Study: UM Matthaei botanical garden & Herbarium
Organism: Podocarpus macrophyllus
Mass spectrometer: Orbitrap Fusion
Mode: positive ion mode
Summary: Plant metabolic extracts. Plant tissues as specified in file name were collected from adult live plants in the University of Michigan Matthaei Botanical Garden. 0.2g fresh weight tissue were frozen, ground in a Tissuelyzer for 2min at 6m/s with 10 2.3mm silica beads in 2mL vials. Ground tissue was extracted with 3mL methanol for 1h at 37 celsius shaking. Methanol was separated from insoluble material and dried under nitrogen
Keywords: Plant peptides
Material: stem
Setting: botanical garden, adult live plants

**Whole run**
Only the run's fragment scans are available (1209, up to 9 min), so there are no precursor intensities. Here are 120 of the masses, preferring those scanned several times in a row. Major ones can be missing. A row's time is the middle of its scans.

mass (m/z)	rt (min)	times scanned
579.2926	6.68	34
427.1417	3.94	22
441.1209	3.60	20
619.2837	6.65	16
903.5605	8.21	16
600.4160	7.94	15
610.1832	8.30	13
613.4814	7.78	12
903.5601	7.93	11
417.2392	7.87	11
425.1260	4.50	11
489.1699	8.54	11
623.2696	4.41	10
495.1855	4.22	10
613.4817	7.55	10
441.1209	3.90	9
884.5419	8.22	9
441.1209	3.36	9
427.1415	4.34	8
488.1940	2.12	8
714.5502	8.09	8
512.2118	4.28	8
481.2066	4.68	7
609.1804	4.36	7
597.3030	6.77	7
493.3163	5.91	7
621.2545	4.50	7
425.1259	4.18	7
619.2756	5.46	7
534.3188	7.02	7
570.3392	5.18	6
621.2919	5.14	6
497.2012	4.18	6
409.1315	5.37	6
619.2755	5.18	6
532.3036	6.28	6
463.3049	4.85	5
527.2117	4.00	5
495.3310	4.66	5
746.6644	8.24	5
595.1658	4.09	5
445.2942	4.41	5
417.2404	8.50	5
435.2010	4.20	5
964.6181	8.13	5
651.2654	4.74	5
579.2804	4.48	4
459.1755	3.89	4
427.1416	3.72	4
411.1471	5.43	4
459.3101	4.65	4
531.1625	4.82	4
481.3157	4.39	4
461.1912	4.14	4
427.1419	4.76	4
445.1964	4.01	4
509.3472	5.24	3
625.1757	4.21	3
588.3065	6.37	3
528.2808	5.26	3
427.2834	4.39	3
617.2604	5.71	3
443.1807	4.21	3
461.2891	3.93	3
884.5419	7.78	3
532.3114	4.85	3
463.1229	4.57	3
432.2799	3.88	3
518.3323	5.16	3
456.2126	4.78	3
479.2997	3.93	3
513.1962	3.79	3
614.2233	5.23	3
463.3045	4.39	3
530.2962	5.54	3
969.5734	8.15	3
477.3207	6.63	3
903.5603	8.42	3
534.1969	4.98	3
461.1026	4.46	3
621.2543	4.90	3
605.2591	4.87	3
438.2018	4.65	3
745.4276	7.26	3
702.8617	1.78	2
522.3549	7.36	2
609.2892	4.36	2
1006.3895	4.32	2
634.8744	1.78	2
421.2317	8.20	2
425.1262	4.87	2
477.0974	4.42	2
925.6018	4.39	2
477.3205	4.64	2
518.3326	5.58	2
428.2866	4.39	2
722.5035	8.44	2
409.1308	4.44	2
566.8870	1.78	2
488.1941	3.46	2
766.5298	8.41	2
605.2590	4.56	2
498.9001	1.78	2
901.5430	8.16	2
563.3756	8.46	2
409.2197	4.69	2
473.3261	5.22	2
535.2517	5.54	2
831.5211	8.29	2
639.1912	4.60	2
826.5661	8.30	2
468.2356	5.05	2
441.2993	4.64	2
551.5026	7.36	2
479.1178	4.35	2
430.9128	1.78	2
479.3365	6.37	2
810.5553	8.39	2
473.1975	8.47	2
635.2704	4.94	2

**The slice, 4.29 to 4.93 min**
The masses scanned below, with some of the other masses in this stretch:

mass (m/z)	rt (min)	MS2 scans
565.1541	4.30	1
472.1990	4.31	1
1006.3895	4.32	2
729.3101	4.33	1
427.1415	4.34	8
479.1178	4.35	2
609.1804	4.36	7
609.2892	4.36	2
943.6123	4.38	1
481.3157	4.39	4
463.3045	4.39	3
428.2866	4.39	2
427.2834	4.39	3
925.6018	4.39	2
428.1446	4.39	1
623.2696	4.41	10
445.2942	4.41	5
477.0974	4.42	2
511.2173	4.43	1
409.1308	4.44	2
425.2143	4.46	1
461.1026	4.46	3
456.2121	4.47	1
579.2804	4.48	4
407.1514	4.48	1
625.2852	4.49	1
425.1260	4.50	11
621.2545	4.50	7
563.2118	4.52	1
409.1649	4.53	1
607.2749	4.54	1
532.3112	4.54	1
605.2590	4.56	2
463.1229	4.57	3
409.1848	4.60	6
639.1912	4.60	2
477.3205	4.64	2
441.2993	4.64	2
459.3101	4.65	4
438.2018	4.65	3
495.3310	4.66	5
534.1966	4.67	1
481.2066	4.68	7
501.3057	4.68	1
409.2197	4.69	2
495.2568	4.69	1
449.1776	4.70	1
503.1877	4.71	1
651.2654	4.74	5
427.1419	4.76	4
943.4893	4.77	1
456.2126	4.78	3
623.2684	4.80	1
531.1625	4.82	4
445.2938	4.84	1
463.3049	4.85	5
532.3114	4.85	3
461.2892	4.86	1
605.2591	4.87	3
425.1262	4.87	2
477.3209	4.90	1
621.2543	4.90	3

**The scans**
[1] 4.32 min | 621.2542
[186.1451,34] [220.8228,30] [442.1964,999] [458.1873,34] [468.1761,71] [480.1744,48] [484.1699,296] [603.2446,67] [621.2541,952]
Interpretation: Formula C31H31F3N8O3 ([M+H]+), rings plus double bonds: 19. No structure assigned.
Assigned peaks:
- 442.1964: C22H23F3N7+
- 480.1744: C24H21F3N7O+
- 603.2446: C31H30F3N8O2+ loss of H2O
- 621.2541: C31H32F3N8O3+ (precursor)

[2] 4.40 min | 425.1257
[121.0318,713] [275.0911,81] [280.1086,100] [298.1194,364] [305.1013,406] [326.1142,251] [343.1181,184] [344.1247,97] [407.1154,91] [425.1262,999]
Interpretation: [M+H]+ of C20H24O8S; a weak lead is C[S+]([O-])CC(C)(O)C1OC(=O)C=C2C3(C)C4OC4CC4(C)C(=O)OC(C43)C3OC231 or something close to it.
Assigned peaks:
- 121.0318: C4H9O2S+
- 275.0911: C15H15O5+
- 298.1194: C18H18O4+•
- 305.1013: C16H17O6+
- 326.1142: C19H18O5+•
- 343.1181: C19H19O6+
- 344.1247: C19H20O6+•
- 407.1154: C20H23O7S+ loss of H2O
- 425.1262: C20H25O8S+ (precursor)

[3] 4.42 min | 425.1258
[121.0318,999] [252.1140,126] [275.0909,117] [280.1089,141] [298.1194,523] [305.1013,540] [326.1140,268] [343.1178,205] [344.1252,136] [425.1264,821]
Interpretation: [M+H]+ of C20H24O8S; a weak lead is C[S+]([O-])CC(C)(O)C1OC(=O)C=C2C3(C)C4OC4CC4(C)C(=O)OC(C43)C3OC231 or something close to it. Class: Naphthopyrans.
Assigned peaks:
- 121.0318: C4H9O2S+
- 252.1140: C17H16O2+•
- 275.0909: C15H15O5+
- 280.1089: C18H16O3+•
- 298.1194: C18H18O4+•
- 305.1013: C16H17O6+
- 343.1178: C19H19O6+
- 344.1252: C19H20O6+•
- 425.1264: C20H25O8S+ (precursor)

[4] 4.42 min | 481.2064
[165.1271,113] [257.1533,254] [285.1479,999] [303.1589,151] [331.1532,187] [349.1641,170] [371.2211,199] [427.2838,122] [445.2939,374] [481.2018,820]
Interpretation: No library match. No formula scored well. Neutral losses: C5H8O4 to 349.1641. Low-mass fragments fit 165.1271 C11H17O+.

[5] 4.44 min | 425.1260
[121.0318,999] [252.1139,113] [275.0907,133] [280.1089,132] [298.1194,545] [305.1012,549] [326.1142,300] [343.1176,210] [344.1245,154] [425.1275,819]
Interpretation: [M+H]+ of C20H24O8S; a weak lead is C[S+]([O-])CC(C)(O)C1OC(=O)C=C2C3(C)C4OC4CC4(C)C(=O)OC(C43)C3OC231 or something close to it.
Assigned peaks:
- 121.0318: C4H9O2S+
- 252.1139: C17H16O2+•
- 275.0907: C15H15O5+
- 280.1089: C18H16O3+•
- 298.1194: C18H18O4+•
- 305.1012: C16H17O6+
- 326.1142: C19H18O5+•
- 343.1176: C19H19O6+
- 425.1275: C20H25O8S+ (precursor)

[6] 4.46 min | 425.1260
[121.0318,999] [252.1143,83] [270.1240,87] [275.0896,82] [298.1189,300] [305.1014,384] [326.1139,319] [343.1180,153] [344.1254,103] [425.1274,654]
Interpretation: [M+H]+ of C20H24O8S; a weak lead is C[S+]([O-])CC(C)(O)C1OC(=O)C=C2C3(C)C4OC4CC4(C)C(=O)OC(C43)C3OC231 or something close to it.
Assigned peaks:
- 121.0318: C4H9O2S+
- 275.0896: C19H15S+
- 305.1014: C16H17O6+
- 343.1180: C19H19O6+
- 344.1254: C19H20O6+•
- 425.1274: C20H25O8S+ (precursor)

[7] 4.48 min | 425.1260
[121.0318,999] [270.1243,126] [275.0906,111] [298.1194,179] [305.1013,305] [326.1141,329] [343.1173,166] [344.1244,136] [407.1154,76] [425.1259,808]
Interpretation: [M+H]+ of C20H24O8S; a weak lead is C[S+]([O-])CC(C)(O)C1OC(=O)C=C2C3(C)C4OC4CC4(C)C(=O)OC(C43)C3OC231 or something close to it.
Assigned peaks:
- 121.0318: C4H9O2S+
- 270.1243: C17H18O3+•
- 275.0906: C15H15O5+
- 298.1194: C18H18O4+•
- 305.1013: C16H17O6+
- 326.1141: C19H18O5+•
- 343.1173: C19H19O6+
- 407.1154: C20H23O7S+ loss of H2O
- 425.1259: C20H25O8S+ (precursor)

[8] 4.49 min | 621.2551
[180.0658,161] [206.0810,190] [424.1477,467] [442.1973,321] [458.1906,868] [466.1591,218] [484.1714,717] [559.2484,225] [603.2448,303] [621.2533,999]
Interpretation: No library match. Ranked ion formulas (unconfirmed): C33H41N4O4S2+, score 0.09. Neutral losses: H2O to 603.2448.

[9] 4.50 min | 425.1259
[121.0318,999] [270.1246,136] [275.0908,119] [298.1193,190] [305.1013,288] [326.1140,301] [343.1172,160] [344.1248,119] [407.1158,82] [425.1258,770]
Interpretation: [M+H]+ of C20H24O8S; a weak lead is C[S+]([O-])CC(C)(O)C1OC(=O)C=C2C3(C)C4OC4CC4(C)C(=O)OC(C43)C3OC231 or something close to it. Class: Naphthopyrans.
Assigned peaks:
- 121.0318: C4H9O2S+
- 270.1246: C17H18O3+•
- 275.0908: C15H15O5+
- 298.1193: C18H18O4+•
- 305.1013: C16H17O6+
- 343.1172: C19H19O6+
- 344.1248: C19H20O6+•
- 407.1158: C20H23O7S+ loss of H2O
- 425.1258: C20H25O8S+ (precursor)

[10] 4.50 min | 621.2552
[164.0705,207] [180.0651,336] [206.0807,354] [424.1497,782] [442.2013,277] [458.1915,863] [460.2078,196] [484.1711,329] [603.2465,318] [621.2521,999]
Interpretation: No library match. Ranked ion formulas (unconfirmed): C32H37N4O9+, score 0.12. Neutral losses: H2O to 603.2465.

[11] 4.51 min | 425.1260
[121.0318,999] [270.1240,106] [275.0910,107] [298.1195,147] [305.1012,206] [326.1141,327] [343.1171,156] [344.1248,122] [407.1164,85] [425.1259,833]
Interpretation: [M+H]+ of C20H24O8S; a weak lead is C[S+]([O-])CC(C)(O)C1OC(=O)C=C2C3(C)C4OC4CC4(C)C(=O)OC(C43)C3OC231 or something close to it.
Assigned peaks:
- 121.0318: C4H9O2S+
- 275.0910: C15H15O5+
- 298.1195: C18H18O4+•
- 305.1012: C16H17O6+
- 326.1141: C19H18O5+•
- 343.1171: C19H19O6+
- 344.1248: C19H20O6+•
- 407.1164: C20H23O7S+ loss of H2O
- 425.1259: C20H25O8S+ (precursor)

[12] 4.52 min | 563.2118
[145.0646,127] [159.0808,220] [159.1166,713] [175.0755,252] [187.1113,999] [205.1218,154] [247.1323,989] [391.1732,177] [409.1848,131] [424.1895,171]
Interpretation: Tentative composition C28H35O12+.
Assigned peaks:
- 145.0646: C10H9O+
- 159.0808: C11H11O+
- 159.1166: C12H15+
- 175.0755: C11H11O2+
- 187.1113: C13H15O+
- 205.1218: C13H17O2+
- 247.1323: C15H19O3+
- 409.1848: C21H29O8+
- 424.1895: C25H28O6+•

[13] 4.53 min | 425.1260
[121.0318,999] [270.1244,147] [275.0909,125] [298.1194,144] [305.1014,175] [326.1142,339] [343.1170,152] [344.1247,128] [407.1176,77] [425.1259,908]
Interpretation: [M+H]+ of C20H24O8S; a weak lead is C[S+]([O-])CC(C)(O)C1OC(=O)C=C2C3(C)C4OC4CC4(C)C(=O)OC(C43)C3OC231 or something close to it.
Assigned peaks:
- 121.0318: C4H9O2S+
- 270.1244: C17H18O3+•
- 275.0909: C15H15O5+
- 298.1194: C18H18O4+•
- 305.1014: C16H17O6+
- 326.1142: C19H18O5+•
- 343.1170: C19H19O6+
- 344.1247: C19H20O6+•
- 425.1259: C20H25O8S+ (precursor)

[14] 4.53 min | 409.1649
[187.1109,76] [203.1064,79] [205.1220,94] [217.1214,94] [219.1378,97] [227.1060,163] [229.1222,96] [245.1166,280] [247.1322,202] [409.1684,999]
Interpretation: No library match. No formula scored well.

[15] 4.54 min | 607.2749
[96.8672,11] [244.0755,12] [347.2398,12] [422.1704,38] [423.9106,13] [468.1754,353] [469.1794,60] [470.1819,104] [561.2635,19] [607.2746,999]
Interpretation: Tentative composition C31H43O12+. This scan alone may not settle the call.

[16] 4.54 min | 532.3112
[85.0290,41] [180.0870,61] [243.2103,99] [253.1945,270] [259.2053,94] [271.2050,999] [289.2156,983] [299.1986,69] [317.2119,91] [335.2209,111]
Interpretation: [M+NH4]+ of C26H42O10; a weak lead is CC1(CCOC2OC(CO)C(O)C(O)C2O)CCC23OC2(C1)C(O)CC1C(C)(C(=O)O)CCCC13C or something close to it. Class: Prenol lipids.
Possible structures for C26H42O10 [M+NH4]+ (probability):
- CC1(CCOC2OC(CO)C(O)C(O)C2O)CCC23OC2(C1)C(O)CC1C(C)(C(=O)O)CCCC13C 20%
- CC1(CCOC2OC(CO)C(O)C(O)C2O)CCC2(O)C(CC(=O)C3C(C)(C(=O)O)CCCC32C)C1 7%
- CC12CCC3C(CC(O)C4C(C)(C(=O)O)CCCC34C)(C1)OC2COC1OC(CO)C(O)C(O)C1O 6%
- something else 67%
Assigned peaks:
- 85.0290: C4H5O2+
- 180.0870: C6H14NO5+
- 243.2103: C18H27+
- 253.1945: C19H25+
- 259.2053: C18H27O+
- 271.2050: C19H27O+
- 289.2156: C19H29O2+
- 335.2209: C20H31O4+

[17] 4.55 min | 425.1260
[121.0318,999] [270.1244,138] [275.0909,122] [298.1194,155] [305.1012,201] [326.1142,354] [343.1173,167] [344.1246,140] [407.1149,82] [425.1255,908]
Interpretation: [M+H]+ of C20H24O8S; a weak lead is C[S+]([O-])CC(C)(O)C1OC(=O)C=C2C3(C)C4OC4CC4(C)C(=O)OC(C43)C3OC231 or something close to it.
Assigned peaks:
- 121.0318: C4H9O2S+
- 270.1244: C17H18O3+•
- 275.0909: C15H15O5+
- 298.1194: C18H18O4+•
- 305.1012: C16H17O6+
- 326.1142: C19H18O5+•
- 343.1173: C19H19O6+
- 407.1149: C20H23O7S+ loss of H2O
- 425.1255: C20H25O8S+ (precursor)

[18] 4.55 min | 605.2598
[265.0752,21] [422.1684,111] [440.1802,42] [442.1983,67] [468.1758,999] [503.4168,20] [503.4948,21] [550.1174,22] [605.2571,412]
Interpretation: C32H37N4O8+; most likely C32H36N4O8 as [M+H]+. No structure assigned. This scan alone may not settle the call.
Assigned peaks:
- 422.1684: C20H26N2O8+•
- 442.1983: C23H28N3O6+
- 468.1758: C24H26N3O7+
- 605.2571: C32H37N4O8+ (precursor)

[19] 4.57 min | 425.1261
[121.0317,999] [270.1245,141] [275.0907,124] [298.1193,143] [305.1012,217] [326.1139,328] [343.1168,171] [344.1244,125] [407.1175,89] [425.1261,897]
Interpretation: [M+H]+ of C20H24O8S; a weak lead is C[S+]([O-])CC(C)(O)C1OC(=O)C=C2C3(C)C4OC4CC4(C)C(=O)OC(C43)C3OC231 or something close to it. Class: Naphthopyrans.
Assigned peaks:
- 121.0317: C4H9O2S+
- 270.1245: C17H18O3+•
- 275.0907: C15H15O5+
- 298.1193: C18H18O4+•
- 343.1168: C19H19O6+
- 407.1175: C20H23O7S+ loss of H2O
- 425.1261: C20H25O8S+ (precursor)

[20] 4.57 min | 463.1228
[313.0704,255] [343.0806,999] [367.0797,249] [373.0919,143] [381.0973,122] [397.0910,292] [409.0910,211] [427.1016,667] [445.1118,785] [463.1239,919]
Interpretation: Composition C22H23O11+; not identified further.
Assigned peaks:
- 313.0704: C17H13O6+
- 343.0806: C18H15O7+
- 373.0919: C19H17O8+ loss of C3H6O3
- 381.0973: C21H17O7+
- 397.0910: C21H17O8+
- 409.0910: C22H17O8+ loss of 3 H2O
- 427.1016: C22H19O9+ loss of 2 H2O
- 445.1118: C22H21O10+ loss of H2O
- 463.1239: C22H23O11+ (precursor)

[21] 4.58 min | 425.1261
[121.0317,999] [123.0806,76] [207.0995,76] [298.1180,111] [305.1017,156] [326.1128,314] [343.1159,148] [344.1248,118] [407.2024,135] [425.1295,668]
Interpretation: [M+H]+ of C20H24O8S; a weak lead is C[S+]([O-])CC(C)(O)C1OC(=O)C=C2C3(C)C4OC4CC4(C)C(=O)OC(C43)C3OC231 or something close to it. This scan alone may not settle the call.
Assigned peaks:
- 121.0317: C4H9O2S+
- 123.0806: C8H11O+
- 305.1017: C16H17O6+
- 344.1248: C19H20O6+•
- 425.1295: C20H25O8S+ (precursor)

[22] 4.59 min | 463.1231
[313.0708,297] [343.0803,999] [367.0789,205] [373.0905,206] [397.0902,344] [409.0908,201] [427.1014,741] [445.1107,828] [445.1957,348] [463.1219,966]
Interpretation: Composition C22H23O11+; not identified further.

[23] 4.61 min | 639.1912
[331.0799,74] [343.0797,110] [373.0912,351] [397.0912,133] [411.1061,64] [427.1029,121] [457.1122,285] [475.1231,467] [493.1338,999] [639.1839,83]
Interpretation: C29H35O16+; most likely C29H34O16 as [M+H]+. No structure assigned.
Assigned peaks:
- 373.0912: C19H17O8+
- 397.0912: C21H17O8+
- 427.1029: C22H19O9+
- 457.1122: C23H21O10+
- 475.1231: C23H23O11+
- 493.1338: C23H25O12+

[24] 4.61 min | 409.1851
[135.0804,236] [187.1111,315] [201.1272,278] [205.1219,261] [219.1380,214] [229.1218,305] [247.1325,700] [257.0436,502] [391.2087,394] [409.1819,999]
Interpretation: Tentative composition C21H29O8+.
Assigned peaks:
- 135.0804: C9H11O+
- 187.1111: C13H15O+
- 201.1272: C14H17O+
- 205.1219: C13H17O2+
- 219.1380: C14H19O2+
- 229.1218: C15H17O2+
- 247.1325: C15H19O3+
- 409.1819: C21H29O8+ (precursor)

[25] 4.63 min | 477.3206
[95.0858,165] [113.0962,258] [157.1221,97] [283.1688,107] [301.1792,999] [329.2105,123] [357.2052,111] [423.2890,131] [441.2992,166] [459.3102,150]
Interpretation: Makisteron-A, C28H46O7, [M+H-H2O]+, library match (level 2). SMILES CC(CC(O)C(C)(O)C1CCC2(O)C3=CC(=O)C4CC(O)C(O)CC4(C)C3CCC12C)C(C)(C)O.
Assigned peaks:
- 95.0858: C7H11+
- 113.0962: C7H13O+
- 157.1221: C9H17O2+
- 301.1792: C19H25O3+
- 329.2105: C21H29O3+
- 423.2890: C28H39O3+ loss of 3 H2O
- 441.2992: C28H41O4+ loss of 2 H2O

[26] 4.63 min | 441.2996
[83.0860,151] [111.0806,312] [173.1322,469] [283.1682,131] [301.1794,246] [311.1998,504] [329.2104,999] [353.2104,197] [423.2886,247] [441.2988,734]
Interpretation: Composition C28H41O4+; not identified further.
Assigned peaks:
- 83.0860: C6H11+
- 111.0806: C7H11O+
- 173.1322: C13H17+
- 301.1794: C19H25O3+
- 311.1998: C21H27O2+
- 329.2104: C21H29O3+
- 353.2104: C23H29O3+ loss of C5H12O
- 423.2886: C28H39O3+ loss of H2O
- 441.2988: C28H41O4+ (precursor)

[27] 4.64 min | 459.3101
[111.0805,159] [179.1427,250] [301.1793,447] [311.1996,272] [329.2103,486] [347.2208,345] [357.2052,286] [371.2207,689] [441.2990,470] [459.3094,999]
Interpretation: Comes out with scan 25, and together they fit one molecule, C28H46O7, as [M+H-H2O]+ there and [M+H-2H2O]+ here. The ion is then C28H43O5+.
Possible structures for C28H44O6 [M+H-H2O]+ (probability):
- CC(C)C(C)C1OC1C(C)(O)C1CCC2(O)C3=CC(=O)C4CC(O)C(O)CC4(C)C3CCC12C 7%
- C=C(CC(O)C(C)(O)C1CCC2(O)C3=CC(=O)C4CC(O)C(O)CC4(C)C3CCC12C)C(C)C 5%
- something else 88%
Assigned peaks:
- 111.0805: C7H11O+
- 179.1427: C12H19O+
- 301.1793: C19H25O3+
- 347.2208: C21H31O4+
- 357.2052: C22H29O4+
- 441.2990: C28H41O4+ loss of H2O
- 459.3094: C28H43O5+ (precursor)

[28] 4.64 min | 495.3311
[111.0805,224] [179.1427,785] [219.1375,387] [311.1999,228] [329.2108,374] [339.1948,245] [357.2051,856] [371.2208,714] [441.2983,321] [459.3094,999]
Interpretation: Comes out with scan 25, and together they fit one molecule, C28H46O7, as [M+H-H2O]+ there and [M+H]+ here. From this scan alone: Tentatively CC(CC(O)C(C)(O)C1CCC2(O)C3=C(CCC12C)C1(C)CC(O)C(O)CC1C(=O)C3)C(C)(C)O (C28H46O7, [M+H]+).

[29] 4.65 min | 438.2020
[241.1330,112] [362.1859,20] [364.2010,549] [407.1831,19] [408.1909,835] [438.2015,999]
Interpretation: Tentative composition C24H28N3O5+.
Assigned peaks:
- 241.1330: C15H17N2O+
- 364.2010: C22H26N3O2+ loss of C2H2O3
- 408.1909: C23H26N3O4+ loss of CH2O
- 438.2015: C24H28N3O5+ (precursor)

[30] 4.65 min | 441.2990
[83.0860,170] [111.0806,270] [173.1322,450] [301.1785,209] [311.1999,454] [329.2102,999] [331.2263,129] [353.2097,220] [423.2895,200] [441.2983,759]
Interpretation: Composition C28H41O4+; not identified further.
Assigned peaks:
- 83.0860: C6H11+
- 111.0806: C7H11O+
- 173.1322: C13H17+
- 311.1999: C21H27O2+
- 331.2263: C21H31O3+
- 423.2895: C28H39O3+ loss of H2O
- 441.2983: C28H41O4+ (precursor)

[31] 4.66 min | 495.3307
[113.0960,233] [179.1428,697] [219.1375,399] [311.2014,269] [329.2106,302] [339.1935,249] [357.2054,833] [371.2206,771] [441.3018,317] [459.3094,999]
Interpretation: Comes out with scan 25, and the two masses fit one molecule, C28H46O7, as [M+H-H2O]+ there and [M+H]+ here. Going by this scan only: Tentatively CC(CC(O)C(C)(O)C1CCC2(O)C3=C(CCC12C)C1(C)CC(O)C(O)CC1C(=O)C3)C(C)(C)O (C28H46O7, [M+H]+).

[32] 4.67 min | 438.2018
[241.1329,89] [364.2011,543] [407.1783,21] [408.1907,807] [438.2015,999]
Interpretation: Tentative composition C24H28N3O5+.

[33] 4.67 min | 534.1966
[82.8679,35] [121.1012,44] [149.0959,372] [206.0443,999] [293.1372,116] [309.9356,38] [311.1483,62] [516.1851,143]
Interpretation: Tentative composition C26H32NO11+.
Assigned peaks:
- 121.1012: C9H13+
- 149.0959: C10H13O+
- 206.0443: C10H8NO4+
- 311.1483: C16H23O6+

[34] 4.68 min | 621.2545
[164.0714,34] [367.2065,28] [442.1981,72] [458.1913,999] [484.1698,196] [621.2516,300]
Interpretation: Tentative composition C31H41O13+. This ion alone may not settle the call.

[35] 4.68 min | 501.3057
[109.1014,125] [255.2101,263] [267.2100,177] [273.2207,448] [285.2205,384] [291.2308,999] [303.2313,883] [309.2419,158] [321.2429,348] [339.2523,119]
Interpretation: C26H45O9+; most likely C26H44O9 as [M+H]+. No structure assigned. Class: Prenol lipids.
Assigned peaks:
- 109.1014: C8H13+
- 255.2101: C19H27+
- 267.2100: C20H27+
- 273.2207: C19H29O+
- 303.2313: C20H31O2+
- 309.2419: C19H33O3+
- 321.2429: C20H33O3+
- 339.2523: C20H35O4+

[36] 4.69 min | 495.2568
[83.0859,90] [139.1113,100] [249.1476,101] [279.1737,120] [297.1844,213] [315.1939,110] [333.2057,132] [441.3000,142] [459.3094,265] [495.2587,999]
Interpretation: Tentative composition C26H39O9+. This scan alone may not settle the call.

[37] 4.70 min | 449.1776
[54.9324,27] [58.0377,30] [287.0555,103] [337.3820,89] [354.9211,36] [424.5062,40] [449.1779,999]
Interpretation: Composition C21H30NaO9+; not identified further. This scan alone may not settle the call.

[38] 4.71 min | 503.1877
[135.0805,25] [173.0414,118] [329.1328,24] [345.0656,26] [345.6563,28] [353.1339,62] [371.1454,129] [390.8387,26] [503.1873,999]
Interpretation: Tentative composition C24H32NaO10+.

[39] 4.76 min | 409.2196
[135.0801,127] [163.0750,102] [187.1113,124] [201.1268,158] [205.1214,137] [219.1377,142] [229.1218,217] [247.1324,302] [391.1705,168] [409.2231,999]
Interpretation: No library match. No formula scored well. Low-mass fragments fit 135.0801 C9H11O+.

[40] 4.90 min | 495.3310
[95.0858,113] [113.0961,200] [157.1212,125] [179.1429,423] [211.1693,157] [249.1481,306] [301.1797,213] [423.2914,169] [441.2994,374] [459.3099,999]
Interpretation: This mass peaks at the same time as that of scan 25, and together they fit one molecule, C28H46O7, as [M+H-H2O]+ there and [M+H]+ here. [M+H]+ of C28H46O7; a weak lead is Makisteron-A, CC(CC(O)C(C)(O)C1CCC2(O)C3=CC(=O)C4CC(O)C(O)CC4(C)C3CCC12C)C(C)(C)O or something close to it.
Possible structures for C28H46O7 [M+H]+ (probability):
- Makisteron-A, CC(CC(O)C(C)(O)C1CCC2(O)C3=CC(=O)C4CC(O)C(O)CC4(C)C3CCC12C)C(C)(C)O 11%
- makisterone B, CC(CO)C(C)CC(O)C(C)(O)C1CCC2(O)C3=CC(=O)C4CC(O)C(O)CC4(C)C3CCC12C 5%
- Panuosterone, CC(C)C(C)(O)CC(O)C(C)(O)C1CCC2(O)C3=CC(=O)C4CC(O)C(O)CC4(C)C3CCC12C 5%
- CC(CC(C)(C)O)C(O)C(C)(O)C1CCC2(O)C3=CC(=O)C4CC(O)C(O)CC4(C)C3CCC12C 3%
- something else 76%
Assigned peaks:
- 95.0858: C7H11+
- 113.0961: C7H13O+
- 179.1429: C12H19O+
- 211.1693: C13H23O2+
- 249.1481: C15H21O3+
- 441.2994: C28H41O4+ loss of 3 H2O
- 459.3099: C28H43O5+ loss of 2 H2O

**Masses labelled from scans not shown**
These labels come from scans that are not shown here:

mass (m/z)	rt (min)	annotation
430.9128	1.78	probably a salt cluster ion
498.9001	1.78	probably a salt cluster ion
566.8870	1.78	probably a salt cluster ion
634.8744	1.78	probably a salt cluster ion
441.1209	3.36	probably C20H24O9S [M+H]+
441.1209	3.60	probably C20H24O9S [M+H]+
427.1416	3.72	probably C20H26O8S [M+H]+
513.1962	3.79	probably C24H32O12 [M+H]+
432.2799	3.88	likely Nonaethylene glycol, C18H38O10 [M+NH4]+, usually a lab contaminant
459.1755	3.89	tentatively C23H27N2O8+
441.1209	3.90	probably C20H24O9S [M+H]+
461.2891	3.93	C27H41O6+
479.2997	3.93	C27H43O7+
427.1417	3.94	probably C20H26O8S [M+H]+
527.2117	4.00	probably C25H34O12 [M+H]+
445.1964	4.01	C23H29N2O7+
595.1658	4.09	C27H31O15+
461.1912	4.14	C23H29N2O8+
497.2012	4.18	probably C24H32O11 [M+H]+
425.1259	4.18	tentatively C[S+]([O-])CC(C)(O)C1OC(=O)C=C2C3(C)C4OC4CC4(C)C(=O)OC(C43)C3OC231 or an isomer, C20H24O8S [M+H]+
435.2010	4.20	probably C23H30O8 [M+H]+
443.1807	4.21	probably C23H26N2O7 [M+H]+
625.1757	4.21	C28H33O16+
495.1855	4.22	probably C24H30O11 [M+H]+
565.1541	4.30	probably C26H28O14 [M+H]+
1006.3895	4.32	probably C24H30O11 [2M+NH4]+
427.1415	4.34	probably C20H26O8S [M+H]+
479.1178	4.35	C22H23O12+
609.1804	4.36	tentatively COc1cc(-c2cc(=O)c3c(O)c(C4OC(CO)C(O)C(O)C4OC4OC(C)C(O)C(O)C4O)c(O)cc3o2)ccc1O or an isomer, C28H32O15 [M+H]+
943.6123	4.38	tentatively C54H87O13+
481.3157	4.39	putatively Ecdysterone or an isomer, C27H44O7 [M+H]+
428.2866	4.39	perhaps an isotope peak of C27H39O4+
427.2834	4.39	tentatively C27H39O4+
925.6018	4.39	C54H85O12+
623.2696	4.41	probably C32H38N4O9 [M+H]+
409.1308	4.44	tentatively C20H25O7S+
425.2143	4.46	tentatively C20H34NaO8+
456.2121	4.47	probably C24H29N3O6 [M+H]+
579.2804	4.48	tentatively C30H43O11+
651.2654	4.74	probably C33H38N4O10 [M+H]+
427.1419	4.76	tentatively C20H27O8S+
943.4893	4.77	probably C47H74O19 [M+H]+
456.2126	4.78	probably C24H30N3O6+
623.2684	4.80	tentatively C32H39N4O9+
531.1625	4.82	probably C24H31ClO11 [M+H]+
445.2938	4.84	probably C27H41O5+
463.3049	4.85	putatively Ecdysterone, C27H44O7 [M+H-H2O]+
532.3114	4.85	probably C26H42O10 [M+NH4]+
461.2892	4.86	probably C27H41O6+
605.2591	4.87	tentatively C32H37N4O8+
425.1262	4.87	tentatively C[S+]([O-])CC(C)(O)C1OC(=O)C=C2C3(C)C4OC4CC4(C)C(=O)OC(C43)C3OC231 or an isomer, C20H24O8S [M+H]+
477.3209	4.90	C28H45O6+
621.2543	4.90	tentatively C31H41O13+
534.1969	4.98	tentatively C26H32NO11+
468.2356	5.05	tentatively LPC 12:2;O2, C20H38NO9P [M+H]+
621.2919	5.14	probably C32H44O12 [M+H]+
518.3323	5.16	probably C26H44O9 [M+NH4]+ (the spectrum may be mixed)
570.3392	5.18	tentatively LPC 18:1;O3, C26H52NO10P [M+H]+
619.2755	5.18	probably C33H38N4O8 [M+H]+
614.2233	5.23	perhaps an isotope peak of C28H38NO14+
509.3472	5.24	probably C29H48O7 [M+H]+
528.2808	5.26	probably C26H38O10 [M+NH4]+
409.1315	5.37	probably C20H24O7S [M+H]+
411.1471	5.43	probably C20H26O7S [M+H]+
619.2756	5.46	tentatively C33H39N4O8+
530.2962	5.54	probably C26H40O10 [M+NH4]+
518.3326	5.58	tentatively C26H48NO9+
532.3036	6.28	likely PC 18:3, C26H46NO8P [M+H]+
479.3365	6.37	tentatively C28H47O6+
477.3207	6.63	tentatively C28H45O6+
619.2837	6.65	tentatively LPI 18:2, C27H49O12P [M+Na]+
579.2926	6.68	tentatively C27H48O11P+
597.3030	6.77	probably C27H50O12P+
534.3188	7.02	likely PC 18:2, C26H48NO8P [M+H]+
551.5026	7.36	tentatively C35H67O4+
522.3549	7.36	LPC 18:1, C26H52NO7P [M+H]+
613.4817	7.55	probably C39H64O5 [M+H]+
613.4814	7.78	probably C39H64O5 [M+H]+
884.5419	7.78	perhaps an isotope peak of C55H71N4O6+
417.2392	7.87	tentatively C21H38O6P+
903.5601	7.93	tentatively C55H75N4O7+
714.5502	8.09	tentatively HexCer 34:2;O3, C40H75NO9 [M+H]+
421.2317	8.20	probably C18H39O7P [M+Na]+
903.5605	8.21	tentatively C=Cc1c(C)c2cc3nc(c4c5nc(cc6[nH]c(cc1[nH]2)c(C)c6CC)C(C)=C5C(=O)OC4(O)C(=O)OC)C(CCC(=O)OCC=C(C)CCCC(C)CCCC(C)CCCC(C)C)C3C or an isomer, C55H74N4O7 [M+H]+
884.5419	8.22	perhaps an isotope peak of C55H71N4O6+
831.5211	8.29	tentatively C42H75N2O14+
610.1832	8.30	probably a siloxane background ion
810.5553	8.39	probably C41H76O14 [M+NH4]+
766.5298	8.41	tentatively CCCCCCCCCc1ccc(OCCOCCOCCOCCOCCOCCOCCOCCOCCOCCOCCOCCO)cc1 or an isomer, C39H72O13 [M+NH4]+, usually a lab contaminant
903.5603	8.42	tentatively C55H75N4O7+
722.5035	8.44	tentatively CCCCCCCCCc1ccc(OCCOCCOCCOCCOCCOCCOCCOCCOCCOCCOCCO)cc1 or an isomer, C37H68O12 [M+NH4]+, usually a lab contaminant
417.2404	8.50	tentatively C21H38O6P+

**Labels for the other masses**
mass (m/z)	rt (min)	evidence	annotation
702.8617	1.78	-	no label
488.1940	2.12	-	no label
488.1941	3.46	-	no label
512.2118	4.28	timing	probably [M+NH4]+ of the molecule that gives 495.1855 (C24H30O11)
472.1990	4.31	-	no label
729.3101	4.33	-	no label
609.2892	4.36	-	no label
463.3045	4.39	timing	probably [M+H-H2O]+ of the molecule that gives 481.3157 (putatively Ecdysterone or an isomer)
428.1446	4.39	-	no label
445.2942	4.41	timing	probably [M+H-2H2O]+ of the molecule that gives 481.3157 (putatively Ecdysterone or an isomer)
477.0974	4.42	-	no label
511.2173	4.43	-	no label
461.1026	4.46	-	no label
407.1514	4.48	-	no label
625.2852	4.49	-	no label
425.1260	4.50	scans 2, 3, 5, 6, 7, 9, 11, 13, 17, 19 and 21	tentatively C[S+]([O-])CC(C)(O)C1OC(=O)C=C2C3(C)C4OC4CC4(C)C(=O)OC(C43)C3OC231 or an isomer, C20H24O8S [M+H]+
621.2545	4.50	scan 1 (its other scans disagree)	probably C31H31F3N8O3 [M+H]+
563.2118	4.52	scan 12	tentatively C28H35O12+
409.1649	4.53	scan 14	no label
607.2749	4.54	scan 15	tentatively C31H43O12+
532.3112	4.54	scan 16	tentatively CC1(CCOC2OC(CO)C(O)C(O)C2O)CCC23OC2(C1)C(O)CC1C(C)(C(=O)O)CCCC13C or an isomer, C26H42O10 [M+NH4]+
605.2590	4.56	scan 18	probably C32H36N4O8 [M+H]+
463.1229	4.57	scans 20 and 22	C22H23O11+
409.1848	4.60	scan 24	tentatively C21H29O8+
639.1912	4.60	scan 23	probably C29H34O16 [M+H]+
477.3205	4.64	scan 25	putatively Makisteron-A, C28H46O7 [M+H-H2O]+
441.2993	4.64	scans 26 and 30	C28H41O4+
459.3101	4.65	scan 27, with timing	probably [M+H-2H2O]+ of the molecule that gives 477.3205 (putatively Makisteron-A)
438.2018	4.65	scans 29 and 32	tentatively C24H28N3O5+
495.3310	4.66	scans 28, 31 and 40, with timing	tentatively CC(CC(O)C(C)(O)C1CCC2(O)C3=C(CCC12C)C1(C)CC(O)C(O)CC1C(=O)C3)C(C)(C)O, C28H46O7 [M+H]+, though it may just be [M+H]+ of the molecule that gives 477.3205 (putatively Makisteron-A)
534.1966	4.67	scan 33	tentatively C26H32NO11+
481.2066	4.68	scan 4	no label
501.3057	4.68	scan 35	probably C26H44O9 [M+H]+
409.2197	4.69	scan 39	no label
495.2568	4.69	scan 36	tentatively C26H39O9+
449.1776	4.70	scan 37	probably C21H30NaO9+
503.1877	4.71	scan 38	tentatively C24H32NaO10+
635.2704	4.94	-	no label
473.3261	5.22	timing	probably [M+H-2H2O]+ of the molecule that gives 509.3472 (C29H48O7)
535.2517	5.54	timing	probably [M+Na]+ of the molecule that gives 530.2962 (C26H40O10)
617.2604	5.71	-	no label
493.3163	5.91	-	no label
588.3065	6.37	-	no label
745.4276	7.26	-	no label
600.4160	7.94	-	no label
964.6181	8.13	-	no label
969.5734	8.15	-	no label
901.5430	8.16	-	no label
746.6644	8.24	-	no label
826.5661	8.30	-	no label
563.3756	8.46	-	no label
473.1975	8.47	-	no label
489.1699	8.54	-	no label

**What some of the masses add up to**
- At 4.22 min, 2 masses probably come from one molecule, C24H30O11: 495.1855 [M+H]+ and 512.2118 [M+NH4]+.
- At 4.39 min, 3 masses probably come from one molecule, putatively Ecdysterone or an isomer (C27H44O7): 481.3157 [M+H]+, 463.3045 [M+H-H2O]+ and 445.2942 [M+H-2H2O]+.
- At 4.64 min, 2 masses probably come from one molecule, putatively Makisteron-A (C28H46O7): 477.3205 [M+H-H2O]+ and 459.3101 [M+H-2H2O]+.
- At 5.24 min, 2 masses probably come from one molecule, C29H48O7: 509.3472 [M+H]+ and 473.3261 [M+H-2H2O]+.
- At 5.54 min, 2 masses probably come from one molecule, C26H40O10: 530.2962 [M+NH4]+ and 535.2517 [M+Na]+.